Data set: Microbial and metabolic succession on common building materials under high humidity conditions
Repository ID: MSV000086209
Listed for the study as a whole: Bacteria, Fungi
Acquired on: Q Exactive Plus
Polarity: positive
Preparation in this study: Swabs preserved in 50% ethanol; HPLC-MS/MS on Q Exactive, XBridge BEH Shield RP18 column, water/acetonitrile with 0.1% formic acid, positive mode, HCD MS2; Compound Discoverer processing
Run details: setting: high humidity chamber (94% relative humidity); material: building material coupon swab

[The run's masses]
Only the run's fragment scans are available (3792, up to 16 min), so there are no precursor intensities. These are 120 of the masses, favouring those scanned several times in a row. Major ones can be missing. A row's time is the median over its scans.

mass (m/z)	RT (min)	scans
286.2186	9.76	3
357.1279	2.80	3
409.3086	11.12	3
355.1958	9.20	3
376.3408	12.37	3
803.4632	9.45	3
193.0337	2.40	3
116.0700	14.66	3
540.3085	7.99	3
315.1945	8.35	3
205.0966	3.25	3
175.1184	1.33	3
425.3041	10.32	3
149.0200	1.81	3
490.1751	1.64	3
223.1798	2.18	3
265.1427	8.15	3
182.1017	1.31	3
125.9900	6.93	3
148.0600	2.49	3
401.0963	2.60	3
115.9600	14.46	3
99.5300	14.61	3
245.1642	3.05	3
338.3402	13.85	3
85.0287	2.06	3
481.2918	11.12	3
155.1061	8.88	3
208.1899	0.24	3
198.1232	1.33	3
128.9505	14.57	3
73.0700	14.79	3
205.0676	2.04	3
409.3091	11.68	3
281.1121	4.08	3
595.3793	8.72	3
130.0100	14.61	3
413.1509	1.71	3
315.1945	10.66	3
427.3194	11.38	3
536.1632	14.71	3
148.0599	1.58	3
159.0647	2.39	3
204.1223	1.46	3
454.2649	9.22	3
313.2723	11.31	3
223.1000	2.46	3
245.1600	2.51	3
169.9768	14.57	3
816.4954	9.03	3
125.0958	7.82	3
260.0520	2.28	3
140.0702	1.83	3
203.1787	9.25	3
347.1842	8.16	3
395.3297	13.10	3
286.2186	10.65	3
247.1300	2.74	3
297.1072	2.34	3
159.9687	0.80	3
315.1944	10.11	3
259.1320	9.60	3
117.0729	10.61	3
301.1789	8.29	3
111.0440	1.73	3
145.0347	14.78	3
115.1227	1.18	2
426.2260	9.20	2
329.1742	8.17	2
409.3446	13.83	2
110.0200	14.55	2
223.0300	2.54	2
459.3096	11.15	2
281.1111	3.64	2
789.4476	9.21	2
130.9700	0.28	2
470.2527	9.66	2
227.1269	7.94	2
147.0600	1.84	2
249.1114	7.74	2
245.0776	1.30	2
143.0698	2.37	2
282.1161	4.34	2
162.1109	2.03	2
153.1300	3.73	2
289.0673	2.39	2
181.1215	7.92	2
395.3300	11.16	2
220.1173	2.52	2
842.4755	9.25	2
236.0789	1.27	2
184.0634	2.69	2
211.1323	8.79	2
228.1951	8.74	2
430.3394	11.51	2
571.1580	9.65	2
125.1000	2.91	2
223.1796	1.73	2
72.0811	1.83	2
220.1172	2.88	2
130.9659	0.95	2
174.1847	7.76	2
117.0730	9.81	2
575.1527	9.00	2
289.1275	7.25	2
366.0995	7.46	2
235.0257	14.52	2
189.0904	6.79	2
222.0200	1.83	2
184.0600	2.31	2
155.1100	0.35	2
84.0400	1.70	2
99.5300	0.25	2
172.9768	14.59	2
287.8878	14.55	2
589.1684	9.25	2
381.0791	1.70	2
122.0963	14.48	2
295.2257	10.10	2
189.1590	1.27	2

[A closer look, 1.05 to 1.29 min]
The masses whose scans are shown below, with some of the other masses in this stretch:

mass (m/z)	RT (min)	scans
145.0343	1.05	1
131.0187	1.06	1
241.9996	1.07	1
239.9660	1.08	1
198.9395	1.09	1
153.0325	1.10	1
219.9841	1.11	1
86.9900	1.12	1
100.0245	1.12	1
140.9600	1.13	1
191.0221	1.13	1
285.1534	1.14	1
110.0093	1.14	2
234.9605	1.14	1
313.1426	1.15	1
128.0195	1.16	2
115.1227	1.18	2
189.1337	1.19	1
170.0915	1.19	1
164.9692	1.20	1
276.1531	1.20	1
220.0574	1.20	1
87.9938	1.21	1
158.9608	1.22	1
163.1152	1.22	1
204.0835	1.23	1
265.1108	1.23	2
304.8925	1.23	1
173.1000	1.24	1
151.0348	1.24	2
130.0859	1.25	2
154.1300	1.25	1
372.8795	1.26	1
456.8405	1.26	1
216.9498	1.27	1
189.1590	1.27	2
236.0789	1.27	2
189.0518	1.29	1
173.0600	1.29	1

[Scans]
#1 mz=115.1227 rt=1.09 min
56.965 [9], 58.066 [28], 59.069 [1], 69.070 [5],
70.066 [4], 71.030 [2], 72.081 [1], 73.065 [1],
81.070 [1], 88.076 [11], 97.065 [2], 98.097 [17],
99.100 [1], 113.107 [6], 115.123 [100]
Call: Ion formula C6H15N2+; adduct and structure open.
Peak formulas, by exact mass: 115.123: C6H15N2+ (precursor) | 98.097: C6H12N+ loss of NH3 | 70.066: C4H8N+ loss of C2H7N | 69.070: C5H9+ loss of CH6N2 | 58.066: C3H8N+ loss of C3H7N

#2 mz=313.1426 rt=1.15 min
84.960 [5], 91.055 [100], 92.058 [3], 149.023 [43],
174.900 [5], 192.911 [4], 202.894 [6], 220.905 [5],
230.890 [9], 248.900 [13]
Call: Benzyl butyl phthalate, CCCCOC(=O)c1ccccc1C(=O)OCc1ccccc1 or a close isomer (C19H20O4, [M+H]+). Likely class: Benzene and substituted derivatives.
Ranked candidates for C19H20O4 [M+H]+: Benzyl butyl phthalate, CCCCOC(=O)c1ccccc1C(=O)OCc1ccccc1: 47% | none of these: 53%
Peak formulas, by exact mass: 149.023: C8H5O3+ loss of C11H16O | 91.055: C7H7+

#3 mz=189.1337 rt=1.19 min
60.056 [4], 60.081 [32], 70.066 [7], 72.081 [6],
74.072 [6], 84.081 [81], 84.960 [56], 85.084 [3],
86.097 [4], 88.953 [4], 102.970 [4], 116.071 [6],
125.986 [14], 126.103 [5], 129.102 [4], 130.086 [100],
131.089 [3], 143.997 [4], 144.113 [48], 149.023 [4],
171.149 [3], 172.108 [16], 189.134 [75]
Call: Ion formula C7H17N4O2+; adduct and structure open.
Peak formulas, by exact mass: 189.134: C7H17N4O2+ (precursor) | 172.108: C7H14N3O2+ loss of NH3 | 144.113: C6H14N3O+ loss of CH3NO | 130.086: C6H12NO2+ loss of CH5N3 | 129.102: C6H13N2O+ loss of CH4N2O | 126.103: C6H12N3+ loss of CH5NO2 | 116.071: C5H10NO2+ loss of C2H7N3 | 86.097: C5H12N+ loss of C2H5N3O2 | 84.081: C5H10N+ loss of C2H7N3O2 | 72.081: C4H10N+ loss of C3H7N3O2 | 70.066: C4H8N+ loss of C3H9N3O2 | 60.081: C3H10N+ loss of C4H7N3O2

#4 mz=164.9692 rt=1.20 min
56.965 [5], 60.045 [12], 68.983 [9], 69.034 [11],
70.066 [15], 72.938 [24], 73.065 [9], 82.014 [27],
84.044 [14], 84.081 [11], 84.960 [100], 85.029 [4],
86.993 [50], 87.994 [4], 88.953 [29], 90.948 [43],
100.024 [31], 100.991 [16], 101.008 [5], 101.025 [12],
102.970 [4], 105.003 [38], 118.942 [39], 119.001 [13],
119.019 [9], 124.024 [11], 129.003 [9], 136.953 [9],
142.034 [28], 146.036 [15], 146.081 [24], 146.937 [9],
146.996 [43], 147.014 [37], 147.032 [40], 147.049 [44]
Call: Unassigned.

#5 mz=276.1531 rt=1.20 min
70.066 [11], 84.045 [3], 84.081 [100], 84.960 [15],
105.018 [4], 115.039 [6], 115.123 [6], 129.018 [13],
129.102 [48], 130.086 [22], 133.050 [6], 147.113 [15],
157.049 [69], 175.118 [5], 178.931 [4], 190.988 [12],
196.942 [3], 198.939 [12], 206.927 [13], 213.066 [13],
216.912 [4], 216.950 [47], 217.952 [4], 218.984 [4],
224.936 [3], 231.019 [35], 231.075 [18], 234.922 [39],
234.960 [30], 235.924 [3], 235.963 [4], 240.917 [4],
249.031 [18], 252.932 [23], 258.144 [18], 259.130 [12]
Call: Likely formula C11H21N3O5 ([M+H]+, ion C11H22N3O5+). Likely class: Carboxylic acids and derivatives.
Peak formulas, by exact mass: 259.130: C11H19N2O5+ loss of NH3 | 258.144: C11H20N3O4+ loss of H2O | 157.049: C7H9O4+ loss of C4H13N3O | 147.113: C6H15N2O2+ loss of C5H7NO3 | 133.050: C5H9O4+ loss of C6H13N3O | 130.086: C6H12NO2+ loss of C5H10N2O3 | 129.102: C6H13N2O+ loss of C5H9NO4 | 129.018: C5H5O4+ loss of C6H17N3O | 115.123: C6H15N2+ loss of C5H7NO5 | 115.039: C5H7O3+ loss of C6H15N3O2 | 84.081: C5H10N+ loss of C6H12N2O5 | 70.066: C4H8N+

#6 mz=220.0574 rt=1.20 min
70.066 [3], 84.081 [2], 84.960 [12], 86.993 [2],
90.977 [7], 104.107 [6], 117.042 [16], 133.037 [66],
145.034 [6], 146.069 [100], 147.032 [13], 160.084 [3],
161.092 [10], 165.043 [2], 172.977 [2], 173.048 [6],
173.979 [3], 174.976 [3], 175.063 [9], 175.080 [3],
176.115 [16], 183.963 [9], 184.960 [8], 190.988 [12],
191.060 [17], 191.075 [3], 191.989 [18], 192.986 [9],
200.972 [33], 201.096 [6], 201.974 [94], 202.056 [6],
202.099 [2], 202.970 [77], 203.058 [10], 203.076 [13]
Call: Unassigned.

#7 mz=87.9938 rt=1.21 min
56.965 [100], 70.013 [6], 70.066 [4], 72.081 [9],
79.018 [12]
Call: No confident match or formula.

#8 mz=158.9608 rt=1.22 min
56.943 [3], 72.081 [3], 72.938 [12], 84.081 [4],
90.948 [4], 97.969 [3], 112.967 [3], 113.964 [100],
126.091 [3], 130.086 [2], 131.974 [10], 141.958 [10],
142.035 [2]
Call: Likely inorganic or metal-containing ion.

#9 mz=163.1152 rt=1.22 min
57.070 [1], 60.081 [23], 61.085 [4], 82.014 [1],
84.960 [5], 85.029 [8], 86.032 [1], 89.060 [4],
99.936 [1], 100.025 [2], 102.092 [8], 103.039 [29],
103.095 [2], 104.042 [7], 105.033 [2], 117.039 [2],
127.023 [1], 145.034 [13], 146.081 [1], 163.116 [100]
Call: Ion formula C7H16NO3+; adduct and structure open. What was isolated is the M+1 isotope of that ion.

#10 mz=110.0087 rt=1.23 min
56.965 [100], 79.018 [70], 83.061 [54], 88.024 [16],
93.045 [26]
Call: No confident match or formula.

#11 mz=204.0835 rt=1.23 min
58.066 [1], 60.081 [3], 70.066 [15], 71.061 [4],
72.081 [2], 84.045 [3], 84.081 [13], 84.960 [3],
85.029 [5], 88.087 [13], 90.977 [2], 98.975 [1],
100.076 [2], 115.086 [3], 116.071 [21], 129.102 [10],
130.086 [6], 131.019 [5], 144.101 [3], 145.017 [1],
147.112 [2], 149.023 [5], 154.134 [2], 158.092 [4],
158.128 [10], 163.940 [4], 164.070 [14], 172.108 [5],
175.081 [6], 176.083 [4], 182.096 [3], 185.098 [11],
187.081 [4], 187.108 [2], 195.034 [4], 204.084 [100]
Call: Ion formula C6H15NNaO5+; adduct and structure open. This ion alone may not settle the call.

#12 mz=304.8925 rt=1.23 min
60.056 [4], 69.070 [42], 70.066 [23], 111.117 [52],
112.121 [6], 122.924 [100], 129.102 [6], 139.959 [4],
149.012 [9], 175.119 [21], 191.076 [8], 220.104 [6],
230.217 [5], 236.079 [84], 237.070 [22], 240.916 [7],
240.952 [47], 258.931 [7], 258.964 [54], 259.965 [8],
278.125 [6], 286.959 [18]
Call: Likely inorganic or metal-containing ion.

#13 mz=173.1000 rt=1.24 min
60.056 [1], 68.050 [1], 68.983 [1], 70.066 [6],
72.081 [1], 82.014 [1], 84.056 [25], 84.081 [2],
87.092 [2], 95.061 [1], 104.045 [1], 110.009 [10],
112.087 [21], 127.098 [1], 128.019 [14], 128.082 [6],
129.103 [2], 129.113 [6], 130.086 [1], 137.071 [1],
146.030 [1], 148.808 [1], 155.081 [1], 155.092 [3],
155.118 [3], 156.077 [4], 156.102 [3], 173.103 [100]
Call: Likely formula C6H12N4O2 ([M+H]+, ion C6H13N4O2+).
Ranked candidates for C6H12N4O2 [M+H]+: Capreomycidin, NC1=NCCC(C(N)C(=O)O)N1: 12% | N=C1NC(CCN)C(C(=O)O)N1 (in silico): 3% | none of these: 85%
Peak formulas, by exact mass: 173.103: C6H13N4O2+ (precursor) | 156.077: C6H10N3O2+ loss of NH3 | 155.092: C6H11N4O+ loss of H2O | 129.113: C5H13N4+ loss of CO2 | 128.082: C5H10N3O+ loss of CH3NO | 127.098: C5H11N4+ loss of CH2O2 | 112.087: C5H10N3+ loss of CH3NO2 | 87.092: C4H11N2+ loss of C2H2N2O2 | 84.081: C5H10N+ loss of CH3N3O2 | 84.056: C3H6N3+ loss of C3H7NO2 | 70.066: C4H8N+ loss of C2H5N3O2 | 68.050: C4H6N+ loss of C2H7N3O2

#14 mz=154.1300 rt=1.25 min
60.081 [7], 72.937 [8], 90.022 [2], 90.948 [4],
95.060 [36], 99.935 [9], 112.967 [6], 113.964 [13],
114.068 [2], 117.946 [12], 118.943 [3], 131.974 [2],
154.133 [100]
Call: Fragments with one fitting formula: 60.081 C3H10N+.

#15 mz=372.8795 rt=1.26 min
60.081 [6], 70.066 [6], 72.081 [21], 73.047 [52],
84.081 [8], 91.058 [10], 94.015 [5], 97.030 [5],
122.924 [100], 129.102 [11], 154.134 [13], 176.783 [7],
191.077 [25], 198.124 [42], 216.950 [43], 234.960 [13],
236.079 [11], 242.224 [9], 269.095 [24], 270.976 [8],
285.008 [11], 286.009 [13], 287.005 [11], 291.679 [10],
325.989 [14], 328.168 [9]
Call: Likely inorganic or metal-containing ion. A better scan would help confirm this.

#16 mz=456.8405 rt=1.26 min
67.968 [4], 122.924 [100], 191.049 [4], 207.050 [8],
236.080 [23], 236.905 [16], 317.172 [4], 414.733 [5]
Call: Likely inorganic or metal-containing ion.

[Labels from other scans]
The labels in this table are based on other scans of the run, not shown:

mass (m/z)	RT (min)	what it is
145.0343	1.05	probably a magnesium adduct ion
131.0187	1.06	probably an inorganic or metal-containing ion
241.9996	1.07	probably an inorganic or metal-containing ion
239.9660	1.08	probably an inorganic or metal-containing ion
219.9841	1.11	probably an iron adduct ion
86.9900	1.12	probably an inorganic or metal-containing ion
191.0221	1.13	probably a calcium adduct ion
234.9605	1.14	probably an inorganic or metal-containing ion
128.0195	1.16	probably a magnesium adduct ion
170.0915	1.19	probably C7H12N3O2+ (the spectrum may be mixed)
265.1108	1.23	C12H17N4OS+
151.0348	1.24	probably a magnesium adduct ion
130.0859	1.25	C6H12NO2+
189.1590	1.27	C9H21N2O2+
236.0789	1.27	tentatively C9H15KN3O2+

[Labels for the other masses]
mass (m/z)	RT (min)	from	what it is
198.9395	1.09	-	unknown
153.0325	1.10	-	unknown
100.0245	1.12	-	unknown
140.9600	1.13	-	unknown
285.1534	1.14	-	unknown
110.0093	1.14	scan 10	unknown
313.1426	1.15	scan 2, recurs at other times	Benzyl butyl phthalate or an isomer, C19H20O4 [M+H]+, usually a lab contaminant (perhaps background, or a peak's tail)
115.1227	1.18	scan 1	C6H15N2+
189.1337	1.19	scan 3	C7H17N4O2+
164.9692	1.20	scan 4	unknown
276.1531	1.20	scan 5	probably C11H21N3O5 [M+H]+
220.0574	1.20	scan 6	unknown
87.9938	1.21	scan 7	unknown
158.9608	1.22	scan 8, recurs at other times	probably an inorganic or metal-containing ion (perhaps background, or a peak's tail)
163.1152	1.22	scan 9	perhaps an isotope peak of C7H16NO3+
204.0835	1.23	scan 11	probably C6H15NNaO5+
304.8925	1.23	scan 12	probably an inorganic or metal-containing ion
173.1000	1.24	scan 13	probably C6H12N4O2 [M+H]+
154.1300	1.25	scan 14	unknown
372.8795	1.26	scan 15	probably an inorganic or metal-containing ion
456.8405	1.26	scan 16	probably an inorganic or metal-containing ion
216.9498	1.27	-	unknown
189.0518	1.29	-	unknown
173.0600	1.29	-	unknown